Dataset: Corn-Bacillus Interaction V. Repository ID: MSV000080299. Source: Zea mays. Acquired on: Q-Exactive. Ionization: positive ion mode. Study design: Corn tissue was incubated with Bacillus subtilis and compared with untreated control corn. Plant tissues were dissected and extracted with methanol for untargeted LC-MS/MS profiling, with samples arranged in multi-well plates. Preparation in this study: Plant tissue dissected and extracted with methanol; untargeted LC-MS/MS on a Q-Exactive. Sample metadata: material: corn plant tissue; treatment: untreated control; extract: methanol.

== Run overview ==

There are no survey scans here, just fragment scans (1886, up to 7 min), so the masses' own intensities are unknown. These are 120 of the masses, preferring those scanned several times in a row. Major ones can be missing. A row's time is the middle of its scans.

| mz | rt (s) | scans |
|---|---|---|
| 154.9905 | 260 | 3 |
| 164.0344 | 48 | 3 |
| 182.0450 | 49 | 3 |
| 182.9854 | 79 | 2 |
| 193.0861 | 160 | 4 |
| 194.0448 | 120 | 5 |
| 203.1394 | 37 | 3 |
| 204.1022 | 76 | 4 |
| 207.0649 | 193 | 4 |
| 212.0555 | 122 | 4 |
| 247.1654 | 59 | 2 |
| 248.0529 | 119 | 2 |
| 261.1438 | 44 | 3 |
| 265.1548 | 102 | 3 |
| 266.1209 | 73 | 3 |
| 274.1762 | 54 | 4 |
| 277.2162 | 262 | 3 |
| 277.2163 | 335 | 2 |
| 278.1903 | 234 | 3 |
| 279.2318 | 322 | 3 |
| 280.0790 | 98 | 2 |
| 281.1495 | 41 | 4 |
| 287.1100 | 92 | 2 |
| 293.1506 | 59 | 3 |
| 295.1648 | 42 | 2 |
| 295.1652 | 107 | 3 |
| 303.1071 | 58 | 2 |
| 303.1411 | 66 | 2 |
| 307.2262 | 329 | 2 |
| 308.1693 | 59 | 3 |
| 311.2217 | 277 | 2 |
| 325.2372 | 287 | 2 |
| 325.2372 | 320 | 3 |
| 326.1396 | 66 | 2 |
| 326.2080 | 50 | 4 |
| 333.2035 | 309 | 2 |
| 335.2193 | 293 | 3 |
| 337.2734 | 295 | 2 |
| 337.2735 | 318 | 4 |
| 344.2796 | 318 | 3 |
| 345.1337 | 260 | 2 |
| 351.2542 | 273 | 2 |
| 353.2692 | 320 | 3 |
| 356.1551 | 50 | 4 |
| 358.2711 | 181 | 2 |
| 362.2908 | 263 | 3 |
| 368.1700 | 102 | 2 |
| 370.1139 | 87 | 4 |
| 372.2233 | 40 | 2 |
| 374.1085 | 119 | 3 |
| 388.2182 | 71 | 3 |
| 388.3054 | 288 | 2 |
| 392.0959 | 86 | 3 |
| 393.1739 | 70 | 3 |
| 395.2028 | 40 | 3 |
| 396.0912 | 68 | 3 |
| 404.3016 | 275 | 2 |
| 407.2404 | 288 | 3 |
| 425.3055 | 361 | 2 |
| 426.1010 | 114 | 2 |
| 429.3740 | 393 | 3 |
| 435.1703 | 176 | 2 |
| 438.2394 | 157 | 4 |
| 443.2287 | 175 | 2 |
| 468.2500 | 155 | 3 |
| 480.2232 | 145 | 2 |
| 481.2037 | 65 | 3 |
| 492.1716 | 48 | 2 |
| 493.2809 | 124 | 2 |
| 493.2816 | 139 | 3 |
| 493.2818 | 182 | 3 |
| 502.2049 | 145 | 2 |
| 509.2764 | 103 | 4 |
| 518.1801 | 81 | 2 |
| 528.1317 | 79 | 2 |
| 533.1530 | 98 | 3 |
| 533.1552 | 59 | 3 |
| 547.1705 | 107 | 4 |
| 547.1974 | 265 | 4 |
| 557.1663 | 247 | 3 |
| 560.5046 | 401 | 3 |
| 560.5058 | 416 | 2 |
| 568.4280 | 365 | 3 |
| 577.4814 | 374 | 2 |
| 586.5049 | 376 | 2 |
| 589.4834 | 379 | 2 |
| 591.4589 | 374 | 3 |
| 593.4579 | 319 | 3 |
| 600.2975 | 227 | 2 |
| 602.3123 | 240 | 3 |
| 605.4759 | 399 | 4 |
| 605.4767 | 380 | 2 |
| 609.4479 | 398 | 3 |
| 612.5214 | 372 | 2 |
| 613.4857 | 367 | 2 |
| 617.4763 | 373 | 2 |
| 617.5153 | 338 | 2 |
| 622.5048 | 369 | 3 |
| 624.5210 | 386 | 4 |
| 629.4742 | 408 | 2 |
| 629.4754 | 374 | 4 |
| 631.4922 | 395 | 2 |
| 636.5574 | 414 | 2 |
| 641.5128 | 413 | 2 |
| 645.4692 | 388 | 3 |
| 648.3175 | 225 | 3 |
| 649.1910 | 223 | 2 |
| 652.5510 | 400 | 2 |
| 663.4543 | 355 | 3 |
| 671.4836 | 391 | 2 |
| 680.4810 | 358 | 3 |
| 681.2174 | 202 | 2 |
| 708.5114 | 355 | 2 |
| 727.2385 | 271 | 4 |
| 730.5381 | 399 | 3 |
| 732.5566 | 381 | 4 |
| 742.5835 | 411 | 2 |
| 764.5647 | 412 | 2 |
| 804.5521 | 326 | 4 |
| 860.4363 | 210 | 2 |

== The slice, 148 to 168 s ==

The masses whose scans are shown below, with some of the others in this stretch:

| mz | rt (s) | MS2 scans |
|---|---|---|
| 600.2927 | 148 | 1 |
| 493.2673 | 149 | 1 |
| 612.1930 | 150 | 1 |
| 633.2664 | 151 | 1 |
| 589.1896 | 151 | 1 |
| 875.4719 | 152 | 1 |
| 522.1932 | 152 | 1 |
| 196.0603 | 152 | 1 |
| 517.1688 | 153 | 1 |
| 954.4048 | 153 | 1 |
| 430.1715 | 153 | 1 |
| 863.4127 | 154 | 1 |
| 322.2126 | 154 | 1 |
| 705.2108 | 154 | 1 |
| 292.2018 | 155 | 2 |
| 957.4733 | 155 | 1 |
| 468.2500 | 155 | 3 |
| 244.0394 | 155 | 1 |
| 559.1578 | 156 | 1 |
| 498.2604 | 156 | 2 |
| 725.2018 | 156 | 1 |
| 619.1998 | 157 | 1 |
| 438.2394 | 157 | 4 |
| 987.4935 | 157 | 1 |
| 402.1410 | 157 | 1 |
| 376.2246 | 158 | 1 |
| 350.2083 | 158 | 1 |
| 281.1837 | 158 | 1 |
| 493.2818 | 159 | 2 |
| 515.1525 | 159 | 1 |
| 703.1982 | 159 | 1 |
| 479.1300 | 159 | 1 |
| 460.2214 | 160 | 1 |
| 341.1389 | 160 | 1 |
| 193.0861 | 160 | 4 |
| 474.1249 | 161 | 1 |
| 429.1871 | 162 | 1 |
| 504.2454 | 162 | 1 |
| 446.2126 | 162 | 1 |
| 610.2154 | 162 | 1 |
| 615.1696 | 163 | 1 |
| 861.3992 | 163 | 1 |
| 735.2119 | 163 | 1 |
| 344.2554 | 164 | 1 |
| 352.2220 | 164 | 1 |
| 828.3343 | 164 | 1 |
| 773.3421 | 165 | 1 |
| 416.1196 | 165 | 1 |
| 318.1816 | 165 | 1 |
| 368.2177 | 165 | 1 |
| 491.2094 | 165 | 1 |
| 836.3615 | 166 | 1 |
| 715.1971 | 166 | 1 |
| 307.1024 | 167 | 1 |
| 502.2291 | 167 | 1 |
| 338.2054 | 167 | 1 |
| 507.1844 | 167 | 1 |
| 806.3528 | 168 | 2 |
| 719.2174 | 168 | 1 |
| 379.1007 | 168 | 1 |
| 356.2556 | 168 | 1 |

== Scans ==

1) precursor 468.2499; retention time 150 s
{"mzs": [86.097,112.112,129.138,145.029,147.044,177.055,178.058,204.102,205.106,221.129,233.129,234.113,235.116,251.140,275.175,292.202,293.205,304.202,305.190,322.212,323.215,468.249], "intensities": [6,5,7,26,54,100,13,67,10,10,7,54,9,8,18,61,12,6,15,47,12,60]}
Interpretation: Tentatively COc1cc(C=CC(=O)NCCCCN(CCCN)C(=O)C=Cc2ccc(O)cc2)ccc1O or a related isomer (C26H33N3O5, [M+H]+). Confidence 0.53. Likely class: Cinnamic acids and derivatives.
Structure candidates for C26H33N3O5 [M+H]+, most likely first: COc1cc(C=CC(=O)NCCCCN(CCCN)C(=O)C=Cc2ccc(O)cc2)ccc1O: 12% | COc1cc(C=CC(=O)NCCCCNCCCNC(=O)C=Cc2ccc(O)cc2)ccc1O: 11% | COc1cc(C=CC(=O)N(CCCCN)CCCNC(=O)C=Cc2ccc(O)cc2)ccc1O: 10% | COc1cc(C=CC(=O)NCCCNCCCCNC(=O)C=Cc2ccc(O)cc2)ccc1O: 5% | not listed: 62%
Annotated peaks: 86.097: C5H12N+ | 112.112: C7H14N+ | 129.138: C7H17N2+ | 145.029: C9H5O2+ | 147.044: C9H7O2+ | 177.055: C10H9O3+ | 204.102: C12H14NO2+ | 221.129: C12H17N2O2+ | 233.129: C13H17N2O2+ | 234.113: C13H16NO3+ | 251.140: C13H19N2O3+ | 275.175: C16H23N2O2+ | 292.202: C16H26N3O2+ | 304.202: C17H26N3O2+ | 305.190: C22H25O+ | 322.212: C17H28N3O3+ | 468.249: precursor

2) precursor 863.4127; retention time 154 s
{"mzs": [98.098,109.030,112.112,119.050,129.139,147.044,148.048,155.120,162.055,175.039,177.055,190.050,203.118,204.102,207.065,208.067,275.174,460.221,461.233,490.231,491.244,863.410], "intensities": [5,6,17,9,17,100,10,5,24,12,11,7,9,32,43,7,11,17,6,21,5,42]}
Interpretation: Low-mass fragments fit 129.139 C7H17N2+, 112.112 C7H14N+.

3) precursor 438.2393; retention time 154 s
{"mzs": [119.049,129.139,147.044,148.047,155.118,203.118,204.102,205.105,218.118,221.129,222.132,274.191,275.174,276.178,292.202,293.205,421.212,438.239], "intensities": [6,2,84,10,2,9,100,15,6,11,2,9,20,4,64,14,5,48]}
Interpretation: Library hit: Dicoumaroyl Spermidine; C25H31N3O4; [M+H]+; O=C(C=Cc1ccc(O)cc1)NCCCCNCCCNC(=O)C=Cc1ccc(O)cc1. Class: Benzenoids / Benzene and substituted derivatives.
Annotated peaks: 119.049: C8H7O+ from *C=Cc1ccc(O)cc1 | 129.139: C7H17N2+ | 147.044: C9H7O2+ coumaroyl acylium | 203.118: C12H15N2O+ | 204.102: C12H14NO2+ from *CCCNC(=O)C=Cc1ccc(O)cc1 | 221.129: C12H17N2O2+ from *NCCCNC(=O)C=Cc1ccc(O)cc1 | 274.191: C16H24N3O+ | 275.174: C16H23N2O2+ | 292.202: C16H26N3O2+ | 421.212: C25H29N2O4+ | 438.239: precursor

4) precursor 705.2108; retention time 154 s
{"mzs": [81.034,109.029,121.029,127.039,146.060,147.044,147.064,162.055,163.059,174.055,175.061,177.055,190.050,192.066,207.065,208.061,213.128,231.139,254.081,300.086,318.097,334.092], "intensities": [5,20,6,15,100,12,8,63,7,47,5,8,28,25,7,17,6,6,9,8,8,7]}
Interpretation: Tentative formulas, best first: C27H37N4O18+, score 0.18. Low-mass fragments fit 81.034 C5H5O+.

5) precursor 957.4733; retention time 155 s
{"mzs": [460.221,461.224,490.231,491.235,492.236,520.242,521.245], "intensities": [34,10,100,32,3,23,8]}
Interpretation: Appears at about the same time as scan 1, and together they fit one molecule, C26H33N3O5, as [M+H]+ there and [2M+Na]+ here. Tentatively COc1cc(C=CC(=O)NCCCCN(CCCN)C(=O)C=Cc2ccc(O)cc2)ccc1O or a related isomer (C26H33N3O5, [2M+Na]+). Confidence 0.52. Likely class: Cinnamic acids and derivatives. Another ion of the same compound would help confirm this.

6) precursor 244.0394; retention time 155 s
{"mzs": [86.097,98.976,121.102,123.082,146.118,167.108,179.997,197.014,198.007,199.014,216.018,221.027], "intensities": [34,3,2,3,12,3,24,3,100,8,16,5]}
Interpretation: Unknown.

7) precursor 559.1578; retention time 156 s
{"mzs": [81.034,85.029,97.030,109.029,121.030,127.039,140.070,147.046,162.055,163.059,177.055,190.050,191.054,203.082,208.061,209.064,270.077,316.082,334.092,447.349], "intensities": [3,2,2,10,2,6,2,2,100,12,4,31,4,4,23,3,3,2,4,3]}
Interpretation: Best ion formula, uncertain: C26H32KO11+. Another ion of the same compound would help confirm this. Some main peaks are unassigned, so the spectrum may be mixed.

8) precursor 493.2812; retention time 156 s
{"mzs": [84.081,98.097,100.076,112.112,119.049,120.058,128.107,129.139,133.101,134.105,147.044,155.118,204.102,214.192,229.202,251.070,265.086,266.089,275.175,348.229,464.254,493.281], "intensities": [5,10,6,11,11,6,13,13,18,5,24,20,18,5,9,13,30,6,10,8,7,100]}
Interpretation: Tentatively O=C1C2c3cc(ccc3OC2c2ccc(O)cc2)C2CC(O)=NCCCN1CCCCNCCCN2 or a related isomer (C28H36N4O4, [M+H]+). Confidence 0.51. Likely class: 2-arylbenzofuran flavonoids. A better scan would help confirm this.
Structure candidates for C28H36N4O4 [M+H]+, most likely first: O=C1C2c3cc(ccc3OC2c2ccc(O)cc2)C2CC(O)=NCCCN1CCCCNCCCN2: 30% | O=C1CC2NCCCCNCCCN(CCCN1)C(=O)C1c3cc2ccc3OC1c1ccc(O)cc1: 7% | O=C1CC2NCCCNCCCCN(CCCN1)C(=O)C=Cc1ccc(O)c(c1)Oc1ccc2cc1: 6% | O=C1CC2NCCCNCCCCN(CCCN1)C(=O)C1c3c(cccc32)OC1c1ccc(O)cc1: 5% | not listed: 52%
Annotated peaks: 84.081: C5H10N+ | 98.097: C6H12N+ | 100.076: C5H10NO+ | 112.112: C7H14N+ | 119.049: C8H7O+ | 120.058: C8H8O+• | 128.107: C7H14NO+ | 129.139: C7H17N2+ | 133.101: C10H13+ | 147.044: C9H7O2+ | 155.118: C8H15N2O+ | 204.102: C12H14NO2+ | 214.192: C11H24N3O+ | 229.202: C11H25N4O+ | 251.070: C16H11O3+ | 265.086: C17H13O3+ | 275.175: C16H23N2O2+ | 348.229: C19H30N3O3+ | 464.254: C27H34N3O4+ | 493.281: precursor

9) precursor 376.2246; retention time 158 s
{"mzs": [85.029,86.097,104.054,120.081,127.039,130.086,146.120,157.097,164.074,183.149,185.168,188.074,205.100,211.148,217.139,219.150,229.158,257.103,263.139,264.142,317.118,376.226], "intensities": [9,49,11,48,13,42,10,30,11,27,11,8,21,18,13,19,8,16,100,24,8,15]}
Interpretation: C20H30N3O4+; most likely C20H29N3O4 as [M+H]+. No structure assigned. Confidence 0.71.
Annotated peaks: 85.029: C4H5O2+ | 86.097: C5H12N+ | 120.081: C8H10N+ | 127.039: C6H7O3+ | 130.086: C6H12NO2+ | 157.097: C7H13N2O2+ | 183.149: C10H19N2O+ | 211.148: C16H19+ | 219.150: C13H19N2O+ | 229.158: C16H21O+ | 257.103: C15H15NO3+• | 263.139: C14H19N2O3+ | 376.226: precursor

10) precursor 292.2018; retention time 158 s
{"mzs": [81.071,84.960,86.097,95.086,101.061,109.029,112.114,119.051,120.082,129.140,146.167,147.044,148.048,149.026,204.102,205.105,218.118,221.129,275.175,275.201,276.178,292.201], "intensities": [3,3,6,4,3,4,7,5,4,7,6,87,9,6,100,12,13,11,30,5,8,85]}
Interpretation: Ion formula C16H26N3O2+; adduct and structure open. Confidence 1.00.
Annotated peaks: 86.097: C5H12N+ | 109.029: C6H5O2+ | 147.044: C9H7O2+ | 204.102: C12H14NO2+ | 218.118: C13H16NO2+ | 221.129: C12H17N2O2+ | 275.175: C16H23N2O2+ | 292.201: precursor

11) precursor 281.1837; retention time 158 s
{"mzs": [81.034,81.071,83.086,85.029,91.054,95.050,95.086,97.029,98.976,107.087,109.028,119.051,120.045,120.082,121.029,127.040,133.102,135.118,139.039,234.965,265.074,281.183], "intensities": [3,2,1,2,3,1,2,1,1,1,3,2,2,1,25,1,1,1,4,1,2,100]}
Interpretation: Likely Leu-leu-ome, COC(=O)C(CC(C)C)NC(=O)C(N)CC(C)C or a close isomer (C13H26N2O3, [M+Na]+). Confidence 0.70. Likely class: Carboxylic acids and derivatives. Another ion of the same compound would help confirm this.
Annotated peaks: 81.034: C5H5O+ | 81.071: C6H9+ | 85.029: C4H5O2+ | 91.054: C7H7+ | 95.086: C7H11+ | 97.029: C5H5O2+ | 109.028: C6H5O2+ | 120.045: C7H6NO+ | 120.082: C8H10N+ | 121.029: C7H5O2+ | 139.039: C7H7O3+ | 281.183: precursor

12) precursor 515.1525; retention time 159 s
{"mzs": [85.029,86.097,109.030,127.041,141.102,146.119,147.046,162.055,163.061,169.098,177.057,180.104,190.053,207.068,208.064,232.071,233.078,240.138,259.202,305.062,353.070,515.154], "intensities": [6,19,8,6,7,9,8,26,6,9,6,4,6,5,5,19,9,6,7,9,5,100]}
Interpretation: Low-mass fragments fit 86.097 C5H12N+, 85.029 C4H5O2+. Commonly read as 86.097 (leucine or isoleucine immonium), though other structures fit.

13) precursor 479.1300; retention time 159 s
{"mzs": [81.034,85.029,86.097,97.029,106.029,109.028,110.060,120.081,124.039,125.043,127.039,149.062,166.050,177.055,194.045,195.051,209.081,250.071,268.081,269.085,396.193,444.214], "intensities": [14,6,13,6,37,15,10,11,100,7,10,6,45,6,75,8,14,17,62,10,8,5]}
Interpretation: Tentative formulas, best first: C21H23N2O11+, score 0.47. Low-mass fragments fit 120.081 C8H10N+, 86.097 C5H12N+, 85.029 C4H5O2+, 81.034 C5H5O+.

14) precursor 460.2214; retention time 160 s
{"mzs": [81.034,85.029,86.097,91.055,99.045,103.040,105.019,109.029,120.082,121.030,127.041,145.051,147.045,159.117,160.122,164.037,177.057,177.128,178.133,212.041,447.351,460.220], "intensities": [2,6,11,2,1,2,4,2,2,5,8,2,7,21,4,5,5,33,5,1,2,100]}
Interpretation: Appears at about the same time as scan 3, and together they fit one molecule, C25H31N3O4, as [M+H]+ there and [M+Na]+ here. Likely Dicoumaroyl Spermidine, O=C(C=Cc1ccc(O)cc1)NCCCCNCCCNC(=O)C=Cc1ccc(O)cc1 (C25H31N3O4, [M+Na]+). Another ion of the same compound would help confirm this. Confidence 0.73.
Annotated peaks: 81.034: C5H5O+ | 85.029: C4H5O2+ | 86.097: C5H12N+ | 91.055: C7H7+ benzyl/tropylium | 99.045: C5H7O2+ | 103.040: C4H7O3+ | 105.019: C3H5O4+ | 109.029: C6H5O2+ | 147.045: C9H7O2+ coumaroyl acylium | 159.117: C12H15+ | 177.057: C13H7N+• | 177.128: C12H17O+ | 460.220: precursor

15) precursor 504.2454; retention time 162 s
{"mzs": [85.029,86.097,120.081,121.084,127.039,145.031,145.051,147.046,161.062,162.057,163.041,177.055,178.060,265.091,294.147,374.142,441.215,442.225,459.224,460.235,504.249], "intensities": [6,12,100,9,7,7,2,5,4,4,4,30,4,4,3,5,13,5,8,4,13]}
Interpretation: Best ion formula, uncertain: C27H35N3NaO5+. Another ion of the same compound would help confirm this. Confidence 0.60.
Annotated peaks: 85.029: C4H5O2+ | 86.097: C5H12N+ | 120.081: C8H10N+ | 127.039: C6H7O3+ | 177.055: C10H9O3+ | 441.215: C26H30N2NaO3+ | 459.224: C26H32N2NaO4+ | 504.249: precursor

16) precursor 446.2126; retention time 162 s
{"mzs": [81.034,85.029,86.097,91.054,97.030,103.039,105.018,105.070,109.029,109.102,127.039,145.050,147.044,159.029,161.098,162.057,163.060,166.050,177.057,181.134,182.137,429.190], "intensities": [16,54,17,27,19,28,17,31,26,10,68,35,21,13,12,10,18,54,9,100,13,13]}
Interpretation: Low-mass fragments fit 105.070 C8H9+, 105.018 C3H5O4+, 103.039 C4H7O3+, 91.054 C7H7+, 86.097 C5H12N+, 85.029 C4H5O2+, 81.034 C5H5O+. Commonly read as 91.054 (benzyl or tropylium), 86.097 (leucine or isoleucine immonium), though other structures fit.

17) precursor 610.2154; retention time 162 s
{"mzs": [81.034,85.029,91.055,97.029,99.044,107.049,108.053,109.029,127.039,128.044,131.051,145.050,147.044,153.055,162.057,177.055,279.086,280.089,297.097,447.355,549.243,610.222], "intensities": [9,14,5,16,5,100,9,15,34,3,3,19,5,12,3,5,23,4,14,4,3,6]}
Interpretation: Best ion formula, uncertain: C28H36NO14+. Confidence 0.70.
Annotated peaks: 81.034: C5H5O+ | 85.029: C4H5O2+ | 91.055: C7H7+ | 97.029: C5H5O2+ | 99.044: C5H7O2+ | 107.049: C7H7O+ | 109.029: C6H5O2+ | 127.039: C6H7O3+ | 145.050: C6H9O4+ | 147.044: C9H7O2+ | 153.055: C8H9O3+ | 177.055: C10H9O3+ | 279.086: C14H15O6+ | 297.097: C14H17O7+

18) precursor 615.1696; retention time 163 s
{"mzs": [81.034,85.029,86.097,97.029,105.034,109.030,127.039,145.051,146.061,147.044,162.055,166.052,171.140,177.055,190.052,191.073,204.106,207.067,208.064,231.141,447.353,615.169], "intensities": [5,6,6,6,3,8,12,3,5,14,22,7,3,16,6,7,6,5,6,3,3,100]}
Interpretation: Low-mass fragments fit 97.029 C5H5O2+, 86.097 C5H12N+, 85.029 C4H5O2+, 81.034 C5H5O+. Commonly read as 86.097 (leucine or isoleucine immonium), though other structures fit.

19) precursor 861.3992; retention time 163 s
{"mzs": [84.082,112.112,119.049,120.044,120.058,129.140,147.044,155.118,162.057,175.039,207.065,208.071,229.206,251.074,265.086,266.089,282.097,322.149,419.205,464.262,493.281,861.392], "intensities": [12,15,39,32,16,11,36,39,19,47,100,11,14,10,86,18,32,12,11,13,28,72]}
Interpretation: Low-mass fragments fit 112.112 C7H14N+, 84.082 C5H10N+.

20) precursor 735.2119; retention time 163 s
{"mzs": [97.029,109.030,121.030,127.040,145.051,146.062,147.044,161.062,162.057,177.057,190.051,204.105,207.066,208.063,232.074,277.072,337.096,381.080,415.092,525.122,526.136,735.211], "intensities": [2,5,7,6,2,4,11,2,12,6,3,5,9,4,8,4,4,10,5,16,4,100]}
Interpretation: C32H40NaO18+; most likely C32H40O18 as [M+Na]+. No structure assigned.

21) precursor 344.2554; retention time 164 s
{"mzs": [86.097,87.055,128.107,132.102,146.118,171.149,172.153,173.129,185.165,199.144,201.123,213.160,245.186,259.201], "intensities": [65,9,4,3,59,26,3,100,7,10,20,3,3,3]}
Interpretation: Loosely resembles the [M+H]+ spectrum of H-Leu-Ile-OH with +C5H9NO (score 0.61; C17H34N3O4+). Low-mass fragments fit 87.055 C3H7N2O+, 86.097 C5H12N+. Commonly read as 86.097 (leucine or isoleucine immonium), though other structures fit.

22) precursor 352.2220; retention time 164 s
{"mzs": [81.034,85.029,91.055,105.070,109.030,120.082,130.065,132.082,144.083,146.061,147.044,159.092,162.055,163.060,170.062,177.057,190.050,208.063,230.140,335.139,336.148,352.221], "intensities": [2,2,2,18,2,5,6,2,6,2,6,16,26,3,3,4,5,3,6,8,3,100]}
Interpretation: Low-mass fragments fit 159.092 C10H11N2+, 132.082 C9H10N+, 130.065 C9H8N+, 105.070 C8H9+, 91.055 C7H7+, 85.029 C4H5O2+, 81.034 C5H5O+. Commonly read as 159.092 (tryptophan immonium), 130.065 (indole methylene), though other structures fit.

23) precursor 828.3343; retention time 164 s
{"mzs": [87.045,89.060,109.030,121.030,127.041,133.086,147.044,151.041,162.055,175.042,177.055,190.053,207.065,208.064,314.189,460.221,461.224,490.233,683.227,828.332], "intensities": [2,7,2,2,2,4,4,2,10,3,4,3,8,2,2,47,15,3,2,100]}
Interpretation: C42H51N3NaO13+; most likely C42H51N3O13 as [M+Na]+. No structure assigned. Another ion of the same compound would help confirm this. Confidence 0.84.
Annotated peaks: 87.045: C4H7O2+ | 89.060: C4H9O2+ | 133.086: C6H13O3+ | 147.044: C9H7O2+ | 162.055: C9H8NO2+ | 177.055: C10H9O3+ | 207.065: C11H11O4+ | 828.332: precursor

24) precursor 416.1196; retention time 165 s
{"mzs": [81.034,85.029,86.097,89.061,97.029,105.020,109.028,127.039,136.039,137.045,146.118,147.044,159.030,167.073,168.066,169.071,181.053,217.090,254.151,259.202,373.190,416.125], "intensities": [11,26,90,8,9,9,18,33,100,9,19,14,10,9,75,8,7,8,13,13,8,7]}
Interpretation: C17H22NO11+; most likely C17H21NO11 as [M+H]+. No structure assigned. A better scan would help confirm this. Confidence 0.89.
Annotated peaks: 81.034: C5H5O+ | 85.029: C4H5O2+ | 86.097: C5H12N+ | 89.061: C4H9O2+ | 97.029: C5H5O2+ | 109.028: C6H5O2+ | 127.039: C6H7O3+ | 136.039: C7H6NO2+ | 146.118: C7H16NO2+ | 147.044: C9H7O2+ | 159.030: C6H7O5+ | 168.066: C8H10NO3+ | 254.151: C14H22O4+•

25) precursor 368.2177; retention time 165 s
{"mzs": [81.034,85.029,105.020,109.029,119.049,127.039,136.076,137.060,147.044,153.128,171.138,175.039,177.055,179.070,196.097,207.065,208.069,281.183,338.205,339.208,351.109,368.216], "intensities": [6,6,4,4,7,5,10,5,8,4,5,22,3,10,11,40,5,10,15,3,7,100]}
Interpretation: Low-mass fragments fit 153.128 C10H17O+, 85.029 C4H5O2+, 81.034 C5H5O+.

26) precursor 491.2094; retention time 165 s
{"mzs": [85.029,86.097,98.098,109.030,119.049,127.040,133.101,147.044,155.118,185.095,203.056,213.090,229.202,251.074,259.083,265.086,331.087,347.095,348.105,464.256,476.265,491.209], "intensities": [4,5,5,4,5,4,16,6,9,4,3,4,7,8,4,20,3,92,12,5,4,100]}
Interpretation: Tentatively Nonioside C, CCCCCCCC(=O)OC1OC(COC2OC(CO)C(O)C(O)C2O)C(O)C(O)C1O or a related isomer (C20H36O12, [M+Na]+). Confidence 0.51. Likely class: Fatty Acyls.
Annotated peaks: 85.029: C4H5O2+ | 119.049: C8H7O+ | 133.101: C10H13+ | 147.044: C9H7O2+ | 251.074: C7H16NaO8+ | 259.083: C11H15O7+ | 265.086: C17H13O3+ | 347.095: C12H20NaO10+ | 491.209: precursor

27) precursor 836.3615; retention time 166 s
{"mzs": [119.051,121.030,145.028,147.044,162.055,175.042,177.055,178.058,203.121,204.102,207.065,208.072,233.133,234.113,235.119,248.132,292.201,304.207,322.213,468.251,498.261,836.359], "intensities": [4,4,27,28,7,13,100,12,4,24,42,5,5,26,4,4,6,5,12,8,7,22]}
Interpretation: C43H54N3O14+; most likely C43H53N3O14 as [M+H]+. No structure assigned. A better scan would help confirm this. Confidence 0.75.
Annotated peaks: 145.028: C9H5O2+ | 147.044: C9H7O2+ | 162.055: C9H8NO2+ | 177.055: C10H9O3+ | 204.102: C12H14NO2+ | 207.065: C11H11O4+ | 233.133: C18H17+ | 234.113: C13H16NO3+ | 292.201: C16H26N3O2+ | 304.207: C22H26N+ | 322.213: C17H28N3O3+ | 468.251: C26H34N3O5+ | 836.359: precursor

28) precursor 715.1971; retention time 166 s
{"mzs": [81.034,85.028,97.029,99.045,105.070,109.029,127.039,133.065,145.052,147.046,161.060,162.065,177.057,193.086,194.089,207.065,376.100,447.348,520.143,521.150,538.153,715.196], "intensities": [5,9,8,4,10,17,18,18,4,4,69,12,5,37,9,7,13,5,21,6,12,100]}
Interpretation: Low-mass fragments fit 105.070 C8H9+, 99.045 C5H7O2+, 85.028 C4H5O2+.

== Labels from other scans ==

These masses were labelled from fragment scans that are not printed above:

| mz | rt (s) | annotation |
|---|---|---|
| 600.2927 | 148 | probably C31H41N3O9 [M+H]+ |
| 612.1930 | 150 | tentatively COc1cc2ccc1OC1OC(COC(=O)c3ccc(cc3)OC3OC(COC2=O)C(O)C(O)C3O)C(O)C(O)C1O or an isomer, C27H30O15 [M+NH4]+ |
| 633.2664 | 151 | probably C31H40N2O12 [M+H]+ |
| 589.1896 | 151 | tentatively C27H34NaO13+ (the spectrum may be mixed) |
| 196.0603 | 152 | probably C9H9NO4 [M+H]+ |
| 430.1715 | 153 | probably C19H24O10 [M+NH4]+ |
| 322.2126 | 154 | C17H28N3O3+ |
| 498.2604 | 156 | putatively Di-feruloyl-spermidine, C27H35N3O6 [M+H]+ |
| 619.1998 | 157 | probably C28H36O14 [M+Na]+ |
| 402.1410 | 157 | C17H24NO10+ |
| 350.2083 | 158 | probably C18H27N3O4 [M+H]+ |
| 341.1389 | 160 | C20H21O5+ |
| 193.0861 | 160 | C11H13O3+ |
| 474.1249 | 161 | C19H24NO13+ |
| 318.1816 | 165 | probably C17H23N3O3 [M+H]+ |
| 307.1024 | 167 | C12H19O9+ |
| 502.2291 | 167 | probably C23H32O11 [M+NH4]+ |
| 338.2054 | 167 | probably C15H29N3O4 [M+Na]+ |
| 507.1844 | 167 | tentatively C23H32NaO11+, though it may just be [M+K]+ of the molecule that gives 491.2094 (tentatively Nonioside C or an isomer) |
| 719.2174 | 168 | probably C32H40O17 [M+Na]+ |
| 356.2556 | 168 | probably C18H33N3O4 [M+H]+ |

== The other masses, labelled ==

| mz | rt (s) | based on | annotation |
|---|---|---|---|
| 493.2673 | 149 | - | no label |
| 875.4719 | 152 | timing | probably [2M+H]+ of the molecule that gives 438.2394 (putatively Dicoumaroyl Spermidine) |
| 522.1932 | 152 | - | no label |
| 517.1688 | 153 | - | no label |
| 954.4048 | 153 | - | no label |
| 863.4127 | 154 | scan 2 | no label |
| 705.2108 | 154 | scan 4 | no label |
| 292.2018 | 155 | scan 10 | C16H26N3O2+ |
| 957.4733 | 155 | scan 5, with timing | probably [2M+Na]+ of the molecule that gives 468.2500 (C26H33N3O5) |
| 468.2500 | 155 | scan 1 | tentatively COc1cc(C=CC(=O)NCCCCN(CCCN)C(=O)C=Cc2ccc(O)cc2)ccc1O or an isomer, C26H33N3O5 [M+H]+ |
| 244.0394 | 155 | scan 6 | no label |
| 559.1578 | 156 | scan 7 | tentatively C26H32KO11+ (the spectrum may be mixed) |
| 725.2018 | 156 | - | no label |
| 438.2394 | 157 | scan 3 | putatively Dicoumaroyl Spermidine, C25H31N3O4 [M+H]+ |
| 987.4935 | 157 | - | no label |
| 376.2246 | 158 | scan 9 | probably C20H29N3O4 [M+H]+ |
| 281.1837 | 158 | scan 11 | likely Leu-leu-ome or an isomer, C13H26N2O3 [M+Na]+ |
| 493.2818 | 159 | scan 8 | tentatively O=C1C2c3cc(ccc3OC2c2ccc(O)cc2)C2CC(O)=NCCCN1CCCCNCCCN2 or an isomer, C28H36N4O4 [M+H]+ |
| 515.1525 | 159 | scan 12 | no label |
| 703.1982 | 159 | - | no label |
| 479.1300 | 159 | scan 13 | no label |
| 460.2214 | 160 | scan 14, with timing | probably [M+Na]+ of the molecule that gives 438.2394 (putatively Dicoumaroyl Spermidine) |
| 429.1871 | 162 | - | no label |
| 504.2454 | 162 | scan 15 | tentatively C27H35N3NaO5+ |
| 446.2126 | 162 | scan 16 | no label |
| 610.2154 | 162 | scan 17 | tentatively C28H36NO14+ |
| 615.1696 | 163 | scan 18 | no label |
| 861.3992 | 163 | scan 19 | no label |
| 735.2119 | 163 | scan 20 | probably C32H40O18 [M+Na]+ |
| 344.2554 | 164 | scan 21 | no label |
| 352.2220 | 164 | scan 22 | no label |
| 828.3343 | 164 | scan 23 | probably C42H51N3O13 [M+Na]+ |
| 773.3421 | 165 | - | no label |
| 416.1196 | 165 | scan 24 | probably C17H21NO11 [M+H]+ |
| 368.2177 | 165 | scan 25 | no label |
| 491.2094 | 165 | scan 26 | tentatively Nonioside C or an isomer, C20H36O12 [M+Na]+ |
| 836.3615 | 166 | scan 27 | probably C43H53N3O14 [M+H]+ |
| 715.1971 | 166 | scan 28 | no label |
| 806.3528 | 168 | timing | probably [M+H]+ of the molecule that gives 828.3343 (C42H51N3O13) |
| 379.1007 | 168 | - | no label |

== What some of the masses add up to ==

- At 155 s, 2 masses probably come from one molecule, tentatively COc1cc(C=CC(=O)NCCCCN(CCCN)C(=O)C=Cc2ccc(O)cc2)ccc1O or an isomer (C26H33N3O5): 468.2500 [M+H]+ and 957.4733 [2M+Na]+.
- At 157 s, 3 masses probably come from one molecule, putatively Dicoumaroyl Spermidine (C25H31N3O4): 438.2394 [M+H]+, 460.2214 [M+Na]+ and 875.4719 [2M+H]+.
- At 164 s, 2 masses probably come from one molecule, C42H51N3O13: 828.3343 [M+Na]+ and 806.3528 [M+H]+.